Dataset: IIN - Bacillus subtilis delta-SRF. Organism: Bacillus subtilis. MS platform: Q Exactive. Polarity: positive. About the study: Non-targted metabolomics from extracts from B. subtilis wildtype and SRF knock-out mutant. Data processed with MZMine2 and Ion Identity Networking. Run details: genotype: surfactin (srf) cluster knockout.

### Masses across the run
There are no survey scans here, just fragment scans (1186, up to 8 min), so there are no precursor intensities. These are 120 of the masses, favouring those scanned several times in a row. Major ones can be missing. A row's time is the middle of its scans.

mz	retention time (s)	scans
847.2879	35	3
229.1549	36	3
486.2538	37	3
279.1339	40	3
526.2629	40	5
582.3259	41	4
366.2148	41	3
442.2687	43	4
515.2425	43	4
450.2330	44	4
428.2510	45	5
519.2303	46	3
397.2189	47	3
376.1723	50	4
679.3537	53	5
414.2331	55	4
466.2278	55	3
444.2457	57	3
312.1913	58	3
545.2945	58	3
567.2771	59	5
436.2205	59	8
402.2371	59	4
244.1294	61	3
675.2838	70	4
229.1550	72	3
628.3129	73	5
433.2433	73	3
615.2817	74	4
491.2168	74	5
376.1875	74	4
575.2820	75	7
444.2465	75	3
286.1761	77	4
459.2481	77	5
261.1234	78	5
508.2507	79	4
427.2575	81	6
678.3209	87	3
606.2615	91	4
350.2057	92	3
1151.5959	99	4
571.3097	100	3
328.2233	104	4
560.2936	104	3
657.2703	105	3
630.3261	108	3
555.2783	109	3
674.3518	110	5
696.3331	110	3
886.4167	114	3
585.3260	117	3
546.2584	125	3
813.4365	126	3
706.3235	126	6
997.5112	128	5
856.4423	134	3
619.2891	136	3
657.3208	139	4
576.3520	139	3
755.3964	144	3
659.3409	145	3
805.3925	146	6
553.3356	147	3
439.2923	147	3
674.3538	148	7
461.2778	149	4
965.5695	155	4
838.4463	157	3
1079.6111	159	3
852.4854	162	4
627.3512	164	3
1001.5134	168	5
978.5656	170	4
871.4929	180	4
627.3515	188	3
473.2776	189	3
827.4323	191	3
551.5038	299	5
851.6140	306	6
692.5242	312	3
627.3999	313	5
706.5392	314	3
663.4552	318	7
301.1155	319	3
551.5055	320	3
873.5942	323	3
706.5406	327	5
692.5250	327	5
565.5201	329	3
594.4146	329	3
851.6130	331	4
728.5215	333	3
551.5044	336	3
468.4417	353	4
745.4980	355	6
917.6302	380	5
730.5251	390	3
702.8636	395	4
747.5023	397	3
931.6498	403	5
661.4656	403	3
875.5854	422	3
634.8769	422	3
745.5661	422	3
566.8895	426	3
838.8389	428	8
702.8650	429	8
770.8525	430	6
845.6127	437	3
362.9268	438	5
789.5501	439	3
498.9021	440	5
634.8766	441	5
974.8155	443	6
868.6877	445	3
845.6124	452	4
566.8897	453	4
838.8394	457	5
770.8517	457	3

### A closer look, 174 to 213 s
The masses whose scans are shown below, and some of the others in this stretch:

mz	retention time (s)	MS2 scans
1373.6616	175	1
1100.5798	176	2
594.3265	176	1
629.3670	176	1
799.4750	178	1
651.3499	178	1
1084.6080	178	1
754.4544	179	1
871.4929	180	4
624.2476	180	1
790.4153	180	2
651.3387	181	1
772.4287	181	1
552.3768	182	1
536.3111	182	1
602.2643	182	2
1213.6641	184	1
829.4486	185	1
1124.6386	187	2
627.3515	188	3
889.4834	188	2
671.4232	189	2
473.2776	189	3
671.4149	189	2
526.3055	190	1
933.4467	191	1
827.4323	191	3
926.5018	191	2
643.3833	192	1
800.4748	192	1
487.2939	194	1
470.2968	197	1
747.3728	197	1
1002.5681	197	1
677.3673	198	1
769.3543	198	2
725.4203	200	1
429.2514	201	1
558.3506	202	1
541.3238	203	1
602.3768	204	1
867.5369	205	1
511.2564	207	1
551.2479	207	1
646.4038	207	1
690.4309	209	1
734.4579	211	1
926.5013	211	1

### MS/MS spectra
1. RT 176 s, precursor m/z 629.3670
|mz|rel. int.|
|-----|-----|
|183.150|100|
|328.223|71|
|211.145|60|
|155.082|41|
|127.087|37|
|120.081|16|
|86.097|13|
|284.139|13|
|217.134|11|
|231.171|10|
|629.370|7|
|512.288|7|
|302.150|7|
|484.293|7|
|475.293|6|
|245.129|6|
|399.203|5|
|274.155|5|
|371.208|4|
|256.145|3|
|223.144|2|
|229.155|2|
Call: Tentatively CCC(C)C(NC(=O)C1CCCN1C(=O)C(Cc1ccccc1)NC(=O)C1CCCN1C(=O)CN)C(=O)NC(C(=O)O)C(C)C or a related isomer (C32H48N6O7, [M+H]+).
Peak assignments:
  86.097 = C5H12N+
  120.081 = C8H10N+
  127.087 = C6H11N2O+
  155.082 = C7H11N2O2+
  183.150 = C10H19N2O+
  211.145 = C11H19N2O2+
  217.134 = C13H17N2O+
  231.171 = C11H23N2O3+
  245.129 = C14H17N2O2+
  274.155 = C15H20N3O2+
  284.139 = C16H18N3O2+
  302.150 = C16H20N3O3+
  328.223 = C16H30N3O4+
  399.203 = C21H27N4O4+
  512.288 = C27H38N5O5+
  629.370 = C32H49N6O7+ (precursor)
Candidates for C32H48N6O7 [M+H]+, with the chance of each:
  CCC(C)C(NC(=O)C1CCCN1C(=O)C(Cc1ccccc1)NC(=O)C1CCCN1C(=O)CN)C(=O)NC(C(=O)O)C(C)C, p=42%
  CC(C)CC(NC(=O)C1CCCN1C(=O)C(Cc1ccccc1)NC(=O)C1CCCN1C(=O)CN)C(=O)NC(C(=O)O)C(C)C (in silico), p=7%
  other, p=51%

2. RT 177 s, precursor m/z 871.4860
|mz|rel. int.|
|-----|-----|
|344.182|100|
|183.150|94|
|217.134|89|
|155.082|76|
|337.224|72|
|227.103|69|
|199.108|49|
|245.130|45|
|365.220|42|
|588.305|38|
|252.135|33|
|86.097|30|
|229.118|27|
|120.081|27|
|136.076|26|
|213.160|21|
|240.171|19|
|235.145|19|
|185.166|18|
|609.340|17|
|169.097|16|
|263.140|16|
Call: Ion C43H67N8O11+, likely [M+H]+ of C43H66N8O11; structure open. This scan alone may not settle the call.
Peak assignments:
  86.097 = C5H12N+
  120.081 = C8H10N+
  136.076 = C8H10NO+
  155.082 = C7H11N2O2+
  169.097 = C8H13N2O2+
  183.150 = C10H19N2O+
  185.166 = C10H21N2O+
  199.108 = C9H15N2O3+
  213.160 = C11H21N2O2+
  217.134 = C13H17N2O+
  235.145 = C13H19N2O2+
  240.171 = C12H22N3O2+
  245.130 = C14H17N2O2+
  252.135 = C12H18N3O3+
  263.140 = C14H19N2O3+

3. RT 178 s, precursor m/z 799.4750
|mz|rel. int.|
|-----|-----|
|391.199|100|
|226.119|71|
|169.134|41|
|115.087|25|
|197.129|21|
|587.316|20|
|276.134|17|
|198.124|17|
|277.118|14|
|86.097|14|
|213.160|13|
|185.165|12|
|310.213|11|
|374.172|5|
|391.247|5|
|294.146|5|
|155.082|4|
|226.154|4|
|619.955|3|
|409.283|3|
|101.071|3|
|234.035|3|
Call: Ion C40H63N8O9+, likely [M+H]+ of C40H62N8O9; structure open.
Peak assignments:
  86.097 = C5H12N+
  115.087 = C5H11N2O+
  169.134 = C9H17N2O+
  185.165 = C10H21N2O+
  197.129 = C10H17N2O2+
  198.124 = C9H16N3O2+
  213.160 = C11H21N2O2+
  226.119 = C10H16N3O3+
  276.134 = C14H18N3O3+
  310.213 = C16H28N3O3+

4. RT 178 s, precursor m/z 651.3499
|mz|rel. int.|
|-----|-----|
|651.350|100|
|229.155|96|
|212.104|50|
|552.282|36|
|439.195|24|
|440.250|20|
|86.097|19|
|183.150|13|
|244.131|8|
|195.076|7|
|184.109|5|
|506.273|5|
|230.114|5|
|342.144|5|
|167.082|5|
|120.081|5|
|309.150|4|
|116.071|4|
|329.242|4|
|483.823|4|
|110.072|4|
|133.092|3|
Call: Appears at about the same time as scan 1, and the two masses fit one molecule, C32H48N6O7, as [M+H]+ there and [M+Na]+ here. Tentatively CCC(C)C(NC(=O)C1CCCN1C(=O)C(Cc1ccccc1)NC(=O)C1CCCN1C(=O)CN)C(=O)NC(C(=O)O)C(C)C or a related isomer (C32H48N6O7, [M+Na]+). Likely class: Polypeptides. Another ion of the same compound would help confirm this.
Peak assignments:
  86.097 = C5H12N+
  120.081 = C8H10N+
  167.082 = C8H11N2O2+
  183.150 = C10H19N2O+
  195.076 = C9H11N2O3+
  651.350 = C32H48N6NaO7+ (precursor)

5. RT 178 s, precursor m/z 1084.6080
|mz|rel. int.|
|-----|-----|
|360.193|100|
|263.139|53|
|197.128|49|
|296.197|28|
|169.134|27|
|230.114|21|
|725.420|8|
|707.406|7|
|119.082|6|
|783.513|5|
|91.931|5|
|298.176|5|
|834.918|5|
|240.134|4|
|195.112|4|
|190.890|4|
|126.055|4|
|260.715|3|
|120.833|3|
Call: Tentatively CC(C)C(NC(=O)C(NC(=O)C1CCCN1C(=O)C(NC(=O)C(CCC(N)=O)NC(=O)C(N)C(C)O)C(C)O)C(C)C)C(=O)NC(C(=O)N1CCCC1C(=O)N1CCCC1C(=O)NC(Cc1ccccc1)C(=O)O)C(C)C or a related isomer (C52H81N11O14, [M+H]+).
Peak assignments:
  119.082 = C4H11N2O2+
  169.134 = C9H17N2O+
  197.128 = C10H17N2O2+
  263.139 = C14H19N2O3+
Candidates for C52H81N11O14 [M+H]+, with the chance of each:
  CC(C)C(NC(=O)C(NC(=O)C1CCCN1C(=O)C(NC(=O)C(CCC(N)=O)NC(=O)C(N)C(C)O)C(C)O)C(C)C)C(=O)NC(C(=O)N1CCCC1C(=O)N1CCCC1C(=O)NC(Cc1ccccc1)C(=O)O)C(C)C, p=35%
  other, p=65%

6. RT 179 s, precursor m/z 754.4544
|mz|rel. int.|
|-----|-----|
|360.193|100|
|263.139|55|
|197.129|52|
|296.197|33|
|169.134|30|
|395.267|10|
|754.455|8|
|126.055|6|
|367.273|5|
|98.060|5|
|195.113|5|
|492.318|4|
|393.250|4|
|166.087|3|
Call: Ion formula probably C39H60N7O8+.
Peak assignments:
  98.060 = C5H8NO+
  126.055 = C6H8NO2+
  169.134 = C9H17N2O+
  195.113 = C10H15N2O2+
  197.129 = C10H17N2O2+
  263.139 = C14H19N2O3+
  296.197 = C15H26N3O3+
  754.455 = C39H60N7O8+ (precursor)
Candidates for C39H59N7O8 [M+H]+, with the chance of each:
  CC(C)C(NC(=O)C1CCCN1)C(=O)NC(C(=O)NC(C(=O)N1CCCC1C(=O)N1CCCC1C(=O)NC(Cc1ccccc1)C(=O)O)C(C)C)C(C)C (in silico), p=7%
  CC(C)C(N)C(=O)N1CCCC1C(=O)NC(C(=O)NC(C(=O)N1CCCC1C(=O)N1CCCC1C(=O)NC(Cc1ccccc1)C(=O)O)C(C)C)C(C)C (in silico), p=3%
  other, p=90%

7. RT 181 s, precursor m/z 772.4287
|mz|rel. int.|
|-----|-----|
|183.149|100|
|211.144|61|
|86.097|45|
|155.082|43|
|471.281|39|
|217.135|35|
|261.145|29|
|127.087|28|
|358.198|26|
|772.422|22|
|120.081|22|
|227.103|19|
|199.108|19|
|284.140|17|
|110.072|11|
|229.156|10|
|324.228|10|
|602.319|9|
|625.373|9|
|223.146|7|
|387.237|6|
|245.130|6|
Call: Ion formula probably C38H58N7O10+.
Peak assignments:
  86.097 = C5H12N+
  110.072 = C5H8N3+
  120.081 = C8H10N+
  127.087 = C6H11N2O+
  155.082 = C7H11N2O2+
  183.149 = C10H19N2O+
  199.108 = C9H15N2O3+
  211.144 = C11H19N2O2+
  217.135 = C13H17N2O+
  223.146 = C12H19N2O2+
  229.156 = C11H21N2O3+
  245.130 = C14H17N2O2+
  284.140 = C16H18N3O2+
  772.422 = C38H58N7O10+ (precursor)

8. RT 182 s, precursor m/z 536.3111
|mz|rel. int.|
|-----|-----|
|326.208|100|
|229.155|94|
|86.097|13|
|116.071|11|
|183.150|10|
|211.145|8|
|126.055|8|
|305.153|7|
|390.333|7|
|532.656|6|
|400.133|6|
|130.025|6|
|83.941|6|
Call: Ion formula probably C26H42N5O7+.
Peak assignments:
  86.097 = C5H12N+
  116.071 = C5H10NO2+
  126.055 = C6H8NO2+
  130.025 = C3H4N3O3+
  183.150 = C10H19N2O+
  211.145 = C11H19N2O2+
  229.155 = C11H21N2O3+
  326.208 = C16H28N3O4+

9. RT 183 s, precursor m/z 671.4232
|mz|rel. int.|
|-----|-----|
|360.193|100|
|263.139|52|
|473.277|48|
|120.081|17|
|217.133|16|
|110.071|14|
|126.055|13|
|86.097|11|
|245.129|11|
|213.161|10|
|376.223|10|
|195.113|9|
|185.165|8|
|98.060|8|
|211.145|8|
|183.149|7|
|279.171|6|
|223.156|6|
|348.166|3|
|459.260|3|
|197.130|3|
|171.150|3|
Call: Fragments with one fitting formula: 120.081 C8H10N+, 86.097 C5H12N+.

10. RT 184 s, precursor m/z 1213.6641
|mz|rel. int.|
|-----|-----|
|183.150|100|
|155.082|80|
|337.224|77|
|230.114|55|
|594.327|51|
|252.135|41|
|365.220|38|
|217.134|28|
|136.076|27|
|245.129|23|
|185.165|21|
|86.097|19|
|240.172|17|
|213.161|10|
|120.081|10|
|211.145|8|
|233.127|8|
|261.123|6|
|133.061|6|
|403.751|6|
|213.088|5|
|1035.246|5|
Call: Tentatively CCC(C)C(NC(=O)C1CCCN1C(=O)CNC(=O)C1CCCN1C(=O)C(Cc1ccccc1)NC(=O)C1CCCN1C(=O)C(Cc1ccc(O)cc1)NC(=O)C(NC(=O)C(N)CC(C)C)C(C)C)C(=O)N1CCCC1C(=O)NC(CC(N)=O)C(=O)O or a related isomer (C61H88N12O14, [M+H]+).
Peak assignments:
  86.097 = C5H12N+
  120.081 = C8H10N+
  133.061 = C4H9N2O3+
  136.076 = C8H10NO+
  155.082 = C7H11N2O2+
  183.150 = C10H19N2O+
  185.165 = C10H21N2O+
  211.145 = C11H19N2O2+
  213.161 = C11H21N2O2+
  217.134 = C13H17N2O+
  240.172 = C12H22N3O2+
  245.129 = C14H17N2O2+
  252.135 = C12H18N3O3+
Candidates for C61H88N12O14 [M+H]+, with the chance of each:
  CCC(C)C(NC(=O)C1CCCN1C(=O)CNC(=O)C1CCCN1C(=O)C(Cc1ccccc1)NC(=O)C1CCCN1C(=O)C(Cc1ccc(O)cc1)NC(=O)C(NC(=O)C(N)CC(C)C)C(C)C)C(=O)N1CCCC1C(=O)NC(CC(N)=O)C(=O)O, p=29%
  other, p=71%

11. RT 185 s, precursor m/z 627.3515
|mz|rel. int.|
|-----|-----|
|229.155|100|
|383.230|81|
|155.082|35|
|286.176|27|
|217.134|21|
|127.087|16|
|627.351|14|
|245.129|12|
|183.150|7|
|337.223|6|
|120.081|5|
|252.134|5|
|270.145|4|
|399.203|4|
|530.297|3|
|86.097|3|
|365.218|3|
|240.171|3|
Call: Likely Isoleucine, L-prolyl-phenylalanyl-prolylglycyl-prolyl-, CCC(C)C(NC(=O)C1CCCN1C(=O)CNC(=O)C1CCCN1C(=O)C(Cc1ccccc1)NC(=O)C1CCCN1)C(=O)O or a close isomer (C32H46N6O7, [M+H]+).
Peak assignments:
  120.081 = C8H10N+
  127.087 = C6H11N2O+
  155.082 = C7H11N2O2+
  183.150 = C10H19N2O+
  217.134 = C13H17N2O+
  229.155 = C11H21N2O3+
  245.129 = C14H17N2O2+
  252.134 = C12H18N3O3+
  270.145 = C12H20N3O4+
  286.176 = C13H24N3O4+
  383.230 = C18H31N4O5+
  399.203 = C21H27N4O4+
  627.351 = C32H47N6O7+ (precursor)

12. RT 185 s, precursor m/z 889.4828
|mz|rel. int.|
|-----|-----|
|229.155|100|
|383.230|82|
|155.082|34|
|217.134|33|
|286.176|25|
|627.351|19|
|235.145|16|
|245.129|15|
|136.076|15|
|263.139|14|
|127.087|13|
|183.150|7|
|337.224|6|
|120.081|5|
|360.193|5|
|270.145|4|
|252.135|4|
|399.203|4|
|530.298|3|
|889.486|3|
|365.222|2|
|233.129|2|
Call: Tentatively CCC(C)C(NC(=O)C1CCCN1C(=O)CNC(=O)C1CCCN1C(=O)C(Cc1ccccc1)NC(=O)C1CCCN1C(=O)C(Cc1ccc(O)cc1)NC(=O)C(N)C(C)C)C(=O)O or a related isomer (C46H64N8O10, [M+H]+).
Peak assignments:
  120.081 = C8H10N+
  127.087 = C6H11N2O+
  136.076 = C8H10NO+
  155.082 = C7H11N2O2+
  183.150 = C10H19N2O+
  217.134 = C13H17N2O+
  229.155 = C11H21N2O3+
  235.145 = C13H19N2O2+
  245.129 = C14H17N2O2+
  252.135 = C12H18N3O3+
  889.486 = C46H65N8O10+ (precursor)
Candidates for C46H64N8O10 [M+H]+, with the chance of each:
  CCC(C)C(NC(=O)C1CCCN1C(=O)CNC(=O)C1CCCN1C(=O)C(Cc1ccccc1)NC(=O)C1CCCN1C(=O)C(Cc1ccc(O)cc1)NC(=O)C(N)C(C)C)C(=O)O, p=37%
  CCC(C)C(NC(=O)C1CCCN1C(=O)CNC(=O)C1CCCN1C(=O)C(Cc1ccccc1)NC(=O)C1CCCN1C(=O)C(NC(=O)C(N)Cc1ccc(O)cc1)C(C)C)C(=O)O (in silico), p=3%
  other, p=60%

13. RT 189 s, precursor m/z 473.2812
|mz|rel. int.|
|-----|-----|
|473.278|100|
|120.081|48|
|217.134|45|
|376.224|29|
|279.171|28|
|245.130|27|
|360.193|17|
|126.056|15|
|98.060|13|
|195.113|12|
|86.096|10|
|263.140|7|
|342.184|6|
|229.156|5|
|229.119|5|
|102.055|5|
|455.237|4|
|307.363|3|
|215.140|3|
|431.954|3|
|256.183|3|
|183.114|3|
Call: Ion C25H37N4O5+, likely [M+H]+ of C25H36N4O5; structure open. This scan alone may not settle the call.
Peak assignments:
  86.096 = C5H12N+
  98.060 = C5H8NO+
  102.055 = C4H8NO2+
  120.081 = C8H10N+
  126.056 = C6H8NO2+
  183.114 = C9H15N2O2+
  195.113 = C10H15N2O2+
  215.140 = C10H19N2O3+
  217.134 = C13H17N2O+
  229.119 = C10H17N2O4+
  229.156 = C11H21N2O3+
  245.130 = C14H17N2O2+
  263.140 = C14H19N2O3+
  279.171 = C15H23N2O3+
  360.193 = C19H26N3O4+
  376.224 = C20H30N3O4+
  473.278 = C25H37N4O5+ (precursor)

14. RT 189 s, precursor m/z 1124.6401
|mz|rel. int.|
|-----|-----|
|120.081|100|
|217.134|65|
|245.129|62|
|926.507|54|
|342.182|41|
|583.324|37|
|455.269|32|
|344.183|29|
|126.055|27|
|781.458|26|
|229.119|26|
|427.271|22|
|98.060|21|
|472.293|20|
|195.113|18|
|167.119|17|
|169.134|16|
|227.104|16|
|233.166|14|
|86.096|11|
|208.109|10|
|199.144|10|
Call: Fragments with one fitting formula: 120.081 C8H10N+, 86.096 C5H12N+.

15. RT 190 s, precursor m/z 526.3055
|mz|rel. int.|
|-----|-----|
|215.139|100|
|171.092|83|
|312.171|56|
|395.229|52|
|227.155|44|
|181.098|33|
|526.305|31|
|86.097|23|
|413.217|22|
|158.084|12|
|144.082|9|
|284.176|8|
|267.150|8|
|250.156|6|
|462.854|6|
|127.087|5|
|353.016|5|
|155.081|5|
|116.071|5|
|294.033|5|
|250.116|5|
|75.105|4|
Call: Ion formula probably C28H40N5O5+.
Peak assignments:
  86.097 = C5H12N+
  116.071 = C5H10NO2+
  127.087 = C6H11N2O+
  144.082 = C10H10N+
  155.081 = C7H11N2O2+
  171.092 = C11H11N2+
  181.098 = C9H13N2O2+
  215.139 = C10H19N2O3+
  227.155 = C15H19N2+
  250.116 = C7H16N5O5+
  250.156 = C13H20N3O2+
  267.150 = C17H19N2O+
  284.176 = C17H22N3O+
  312.171 = C18H22N3O2+
  395.229 = C19H31N4O5+
  413.217 = C22H29N4O4+
  526.305 = C28H40N5O5+ (precursor)

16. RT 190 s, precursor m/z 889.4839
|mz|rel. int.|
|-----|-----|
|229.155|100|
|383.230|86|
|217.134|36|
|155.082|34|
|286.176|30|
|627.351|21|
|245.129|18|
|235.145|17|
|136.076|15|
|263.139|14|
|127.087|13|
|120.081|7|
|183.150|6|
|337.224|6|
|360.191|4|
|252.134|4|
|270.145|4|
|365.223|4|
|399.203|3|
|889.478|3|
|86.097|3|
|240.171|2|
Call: Tentatively CCC(C)C(NC(=O)C1CCCN1C(=O)CNC(=O)C1CCCN1C(=O)C(Cc1ccccc1)NC(=O)C1CCCN1C(=O)C(Cc1ccc(O)cc1)NC(=O)C(N)C(C)C)C(=O)O or a related isomer (C46H64N8O10, [M+H]+).
Peak assignments:
  120.081 = C8H10N+
  127.087 = C6H11N2O+
  136.076 = C8H10NO+
  155.082 = C7H11N2O2+
  183.150 = C10H19N2O+
  217.134 = C13H17N2O+
  229.155 = C11H21N2O3+
  235.145 = C13H19N2O2+
  245.129 = C14H17N2O2+
  252.134 = C12H18N3O3+
  889.478 = C46H65N8O10+ (precursor)
Candidates for C46H64N8O10 [M+H]+, with the chance of each:
  CCC(C)C(NC(=O)C1CCCN1C(=O)CNC(=O)C1CCCN1C(=O)C(Cc1ccccc1)NC(=O)C1CCCN1C(=O)C(Cc1ccc(O)cc1)NC(=O)C(N)C(C)C)C(=O)O, p=37%
  CCC(C)C(NC(=O)C1CCCN1C(=O)CNC(=O)C1CCCN1C(=O)C(Cc1ccccc1)NC(=O)C1CCCN1C(=O)C(NC(=O)C(N)Cc1ccc(O)cc1)C(C)C)C(=O)O (in silico), p=3%
  other, p=60%

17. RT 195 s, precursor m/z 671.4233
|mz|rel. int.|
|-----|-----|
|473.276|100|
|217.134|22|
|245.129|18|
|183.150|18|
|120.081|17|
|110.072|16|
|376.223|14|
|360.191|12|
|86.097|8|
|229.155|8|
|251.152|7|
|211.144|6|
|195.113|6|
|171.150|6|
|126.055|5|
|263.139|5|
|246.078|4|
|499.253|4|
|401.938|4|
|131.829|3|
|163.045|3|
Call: Fragments with one fitting formula: 120.081 C8H10N+, 86.097 C5H12N+.

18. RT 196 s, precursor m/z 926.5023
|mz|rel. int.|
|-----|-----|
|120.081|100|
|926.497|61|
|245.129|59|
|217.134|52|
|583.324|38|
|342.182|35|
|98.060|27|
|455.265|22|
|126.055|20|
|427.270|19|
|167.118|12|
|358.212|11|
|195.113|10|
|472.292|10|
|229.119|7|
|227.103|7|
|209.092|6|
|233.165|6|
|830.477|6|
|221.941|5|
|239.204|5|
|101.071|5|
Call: Tentatively CCC(C)C(NC(=O)C(Cc1ccccc1)NC(=O)C1CCCN1C(=O)C1CCCN1C(=O)C(N)C(C)C)C(=O)NC(CCC(N)=O)C(=O)N1CCCC1C(=O)NC(CCC(=O)O)C(=O)O or a related isomer (C45H67N9O12, [M+H]+). Likely class: Polypeptides.
Peak assignments:
  98.060 = C5H8NO+
  101.071 = C4H9N2O+
  120.081 = C8H10N+
  126.055 = C6H8NO2+
  167.118 = C9H15N2O+
  195.113 = C10H15N2O2+
  209.092 = C10H13N2O3+
  217.134 = C13H17N2O+
  233.165 = C14H21N2O+
  245.129 = C14H17N2O2+
  926.497 = C45H68N9O12+ (precursor)

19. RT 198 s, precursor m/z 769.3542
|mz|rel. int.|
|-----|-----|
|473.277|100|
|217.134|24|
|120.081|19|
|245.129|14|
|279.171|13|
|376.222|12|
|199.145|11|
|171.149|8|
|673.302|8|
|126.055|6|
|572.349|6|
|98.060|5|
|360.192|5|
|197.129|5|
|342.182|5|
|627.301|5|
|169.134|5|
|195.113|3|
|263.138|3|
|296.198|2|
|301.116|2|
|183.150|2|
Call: Ion C39H50N6NaO9+, likely [M+Na]+ of C39H50N6O9; structure open. Likely class: Polypeptides. This scan alone may not settle the call.
Peak assignments:
  98.060 = C5H8NO+
  120.081 = C8H10N+
  126.055 = C6H8NO2+
  169.134 = C9H17N2O+
  171.149 = C9H19N2O+
  217.134 = C13H17N2O+

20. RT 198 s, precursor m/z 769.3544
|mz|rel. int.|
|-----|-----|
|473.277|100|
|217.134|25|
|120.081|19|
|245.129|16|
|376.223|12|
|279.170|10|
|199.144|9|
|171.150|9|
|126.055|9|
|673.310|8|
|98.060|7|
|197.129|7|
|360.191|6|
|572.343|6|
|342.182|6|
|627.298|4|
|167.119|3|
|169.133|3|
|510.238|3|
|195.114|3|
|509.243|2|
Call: Ion C39H50N6NaO9+, likely [M+Na]+ of C39H50N6O9; structure open. This scan alone may not settle the call.
Peak assignments:
  98.060 = C5H8NO+
  120.081 = C8H10N+
  126.055 = C6H8NO2+
  171.150 = C9H19N2O+
  199.144 = C10H19N2O2+
  217.134 = C13H17N2O+

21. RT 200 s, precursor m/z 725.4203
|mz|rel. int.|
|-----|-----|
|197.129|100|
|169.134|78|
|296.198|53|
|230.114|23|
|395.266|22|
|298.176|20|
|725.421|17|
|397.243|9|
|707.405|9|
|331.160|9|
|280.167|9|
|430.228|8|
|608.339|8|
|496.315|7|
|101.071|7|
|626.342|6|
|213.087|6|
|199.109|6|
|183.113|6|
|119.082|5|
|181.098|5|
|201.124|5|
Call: Ion C33H57N8O10+, likely [M+H]+ of C33H56N8O10; structure open.
Peak assignments:
  101.071 = C4H9N2O+
  119.082 = C4H11N2O2+
  169.134 = C9H17N2O+
  181.098 = C9H13N2O2+
  183.113 = C9H15N2O2+
  197.129 = C10H17N2O2+
  199.109 = C9H15N2O3+
  201.124 = C9H17N2O3+
  280.167 = C14H22N3O3+
  296.198 = C15H26N3O3+
  626.342 = C29H48N5O10+
  707.405 = C33H55N8O9+
  725.421 = C33H57N8O10+ (precursor)

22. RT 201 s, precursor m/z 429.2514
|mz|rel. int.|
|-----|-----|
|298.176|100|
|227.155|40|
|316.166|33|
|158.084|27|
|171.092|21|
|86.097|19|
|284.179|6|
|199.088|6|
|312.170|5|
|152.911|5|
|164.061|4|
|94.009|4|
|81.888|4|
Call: Ion C23H33N4O4+, likely [M+H]+ of C23H32N4O4; structure open.
Peak assignments:
  86.097 = C5H12N+
  171.092 = C11H11N2+
  199.088 = C12H11N2O+
  227.155 = C15H19N2+
  298.176 = C14H24N3O4+
  312.170 = C18H22N3O2+
  316.166 = C17H22N3O3+

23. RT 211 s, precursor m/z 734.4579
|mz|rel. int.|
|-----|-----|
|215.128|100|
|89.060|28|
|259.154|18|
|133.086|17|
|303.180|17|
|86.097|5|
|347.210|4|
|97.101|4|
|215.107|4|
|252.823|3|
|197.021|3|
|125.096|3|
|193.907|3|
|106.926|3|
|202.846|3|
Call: Ion C33H68NO16+, likely [M+NH4]+ of C33H64O16; structure open.
Peak assignments:
  89.060 = C4H9O2+
  97.101 = C7H13+
  133.086 = C6H13O3+
  215.128 = C11H19O4+
  259.154 = C13H23O5+
  303.180 = C15H27O6+

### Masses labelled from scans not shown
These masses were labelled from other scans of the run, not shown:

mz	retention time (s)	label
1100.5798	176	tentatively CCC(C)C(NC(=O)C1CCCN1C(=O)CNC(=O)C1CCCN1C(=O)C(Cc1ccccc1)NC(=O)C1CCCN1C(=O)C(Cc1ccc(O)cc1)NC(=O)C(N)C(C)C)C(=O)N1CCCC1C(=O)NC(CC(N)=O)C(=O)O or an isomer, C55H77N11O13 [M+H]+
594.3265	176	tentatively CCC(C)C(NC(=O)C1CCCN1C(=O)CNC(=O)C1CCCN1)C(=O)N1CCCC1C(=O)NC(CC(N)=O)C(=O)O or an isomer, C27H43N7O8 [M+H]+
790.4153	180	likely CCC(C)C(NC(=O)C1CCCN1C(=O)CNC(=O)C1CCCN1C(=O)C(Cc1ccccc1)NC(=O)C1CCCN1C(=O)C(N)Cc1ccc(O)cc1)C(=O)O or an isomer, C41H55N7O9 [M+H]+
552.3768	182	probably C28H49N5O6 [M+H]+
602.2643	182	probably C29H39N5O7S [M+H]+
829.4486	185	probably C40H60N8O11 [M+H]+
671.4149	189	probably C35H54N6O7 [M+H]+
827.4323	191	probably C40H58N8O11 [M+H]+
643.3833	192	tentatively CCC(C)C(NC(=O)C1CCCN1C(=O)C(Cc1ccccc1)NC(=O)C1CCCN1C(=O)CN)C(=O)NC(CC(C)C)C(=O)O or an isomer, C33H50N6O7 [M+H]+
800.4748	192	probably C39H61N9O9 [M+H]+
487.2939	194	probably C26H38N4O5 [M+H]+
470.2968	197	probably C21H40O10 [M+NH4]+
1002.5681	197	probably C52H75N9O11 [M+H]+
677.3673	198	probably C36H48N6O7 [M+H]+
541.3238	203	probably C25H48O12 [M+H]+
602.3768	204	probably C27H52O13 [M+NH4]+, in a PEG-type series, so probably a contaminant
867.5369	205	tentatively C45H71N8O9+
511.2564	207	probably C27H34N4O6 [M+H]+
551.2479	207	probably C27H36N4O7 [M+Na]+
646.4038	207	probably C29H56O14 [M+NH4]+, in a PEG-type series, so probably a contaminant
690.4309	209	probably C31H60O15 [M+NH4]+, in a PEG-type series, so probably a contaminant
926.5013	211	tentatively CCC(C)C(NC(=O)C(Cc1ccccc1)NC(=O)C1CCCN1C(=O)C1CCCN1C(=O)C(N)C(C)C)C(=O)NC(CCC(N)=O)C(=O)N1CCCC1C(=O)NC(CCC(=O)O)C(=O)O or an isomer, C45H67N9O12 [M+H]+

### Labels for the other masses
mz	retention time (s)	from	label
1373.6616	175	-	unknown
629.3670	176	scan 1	tentatively CCC(C)C(NC(=O)C1CCCN1C(=O)C(Cc1ccccc1)NC(=O)C1CCCN1C(=O)CN)C(=O)NC(C(=O)O)C(C)C or an isomer, C32H48N6O7 [M+H]+
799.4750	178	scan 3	probably C40H62N8O9 [M+H]+
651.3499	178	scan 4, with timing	probably [M+Na]+ of the molecule that gives 629.3670 (C32H48N6O7)
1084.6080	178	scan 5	tentatively CC(C)C(NC(=O)C(NC(=O)C1CCCN1C(=O)C(NC(=O)C(CCC(N)=O)NC(=O)C(N)C(C)O)C(C)O)C(C)C)C(=O)NC(C(=O)N1CCCC1C(=O)N1CCCC1C(=O)NC(Cc1ccccc1)C(=O)O)C(C)C or an isomer, C52H81N11O14 [M+H]+
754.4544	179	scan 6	tentatively C39H60N7O8+
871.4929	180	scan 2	probably C43H66N8O11 [M+H]+
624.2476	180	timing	probably [M+Na]+ of the molecule that gives 602.2643 (C29H39N5O7S)
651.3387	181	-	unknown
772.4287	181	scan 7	tentatively C38H58N7O10+
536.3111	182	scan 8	tentatively C26H42N5O7+
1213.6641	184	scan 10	tentatively CCC(C)C(NC(=O)C1CCCN1C(=O)CNC(=O)C1CCCN1C(=O)C(Cc1ccccc1)NC(=O)C1CCCN1C(=O)C(Cc1ccc(O)cc1)NC(=O)C(NC(=O)C(N)CC(C)C)C(C)C)C(=O)N1CCCC1C(=O)NC(CC(N)=O)C(=O)O or an isomer, C61H88N12O14 [M+H]+
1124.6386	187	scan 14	unknown
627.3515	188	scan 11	likely Isoleucine, L-prolyl-phenylalanyl-prolylglycyl-prolyl- or an isomer, C32H46N6O7 [M+H]+
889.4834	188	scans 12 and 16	tentatively CCC(C)C(NC(=O)C1CCCN1C(=O)CNC(=O)C1CCCN1C(=O)C(Cc1ccccc1)NC(=O)C1CCCN1C(=O)C(Cc1ccc(O)cc1)NC(=O)C(N)C(C)C)C(=O)O or an isomer, C46H64N8O10 [M+H]+
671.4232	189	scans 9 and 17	unknown
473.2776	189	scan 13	probably C25H36N4O5 [M+H]+
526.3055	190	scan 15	tentatively C28H40N5O5+
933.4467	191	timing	probably [M+2Na-H]+ of the molecule that gives 889.4834 (C46H64N8O10)
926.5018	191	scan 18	tentatively CCC(C)C(NC(=O)C(Cc1ccccc1)NC(=O)C1CCCN1C(=O)C1CCCN1C(=O)C(N)C(C)C)C(=O)NC(CCC(N)=O)C(=O)N1CCCC1C(=O)NC(CCC(=O)O)C(=O)O or an isomer, C45H67N9O12 [M+H]+
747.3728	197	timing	probably [M+H]+ of the molecule that gives 769.3543 (C39H50N6O9)
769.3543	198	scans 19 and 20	probably C39H50N6O9 [M+Na]+
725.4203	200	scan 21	probably C33H56N8O10 [M+H]+
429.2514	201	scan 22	probably C23H32N4O4 [M+H]+
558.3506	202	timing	probably [M+NH4]+ of the molecule that gives 541.3238 (C25H48O12)
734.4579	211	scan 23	probably C33H64O16 [M+NH4]+, in a PEG-type series, so probably a contaminant

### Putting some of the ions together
- At 176 s, 2 masses probably come from one molecule, tentatively CCC(C)C(NC(=O)C1CCCN1C(=O)C(Cc1ccccc1)NC(=O)C1CCCN1C(=O)CN)C(=O)NC(C(=O)O)C(C)C or an isomer (C32H48N6O7): 629.3670 [M+H]+ and 651.3499 [M+Na]+.
- At 182 s, 2 masses probably come from one molecule, C29H39N5O7S: 602.2643 [M+H]+ and 624.2476 [M+Na]+.
- At 188 s, 2 masses probably come from one molecule, tentatively CCC(C)C(NC(=O)C1CCCN1C(=O)CNC(=O)C1CCCN1C(=O)C(Cc1ccccc1)NC(=O)C1CCCN1C(=O)C(Cc1ccc(O)cc1)NC(=O)C(N)C(C)C)C(=O)O or an isomer (C46H64N8O10): 889.4834 [M+H]+ and 933.4467 [M+2Na-H]+.
- At 198 s, 2 masses probably come from one molecule, C39H50N6O9: 769.3543 [M+Na]+ and 747.3728 [M+H]+.
- At 203 s, 2 masses probably come from one molecule, C25H48O12: 541.3238 [M+H]+ and 558.3506 [M+NH4]+.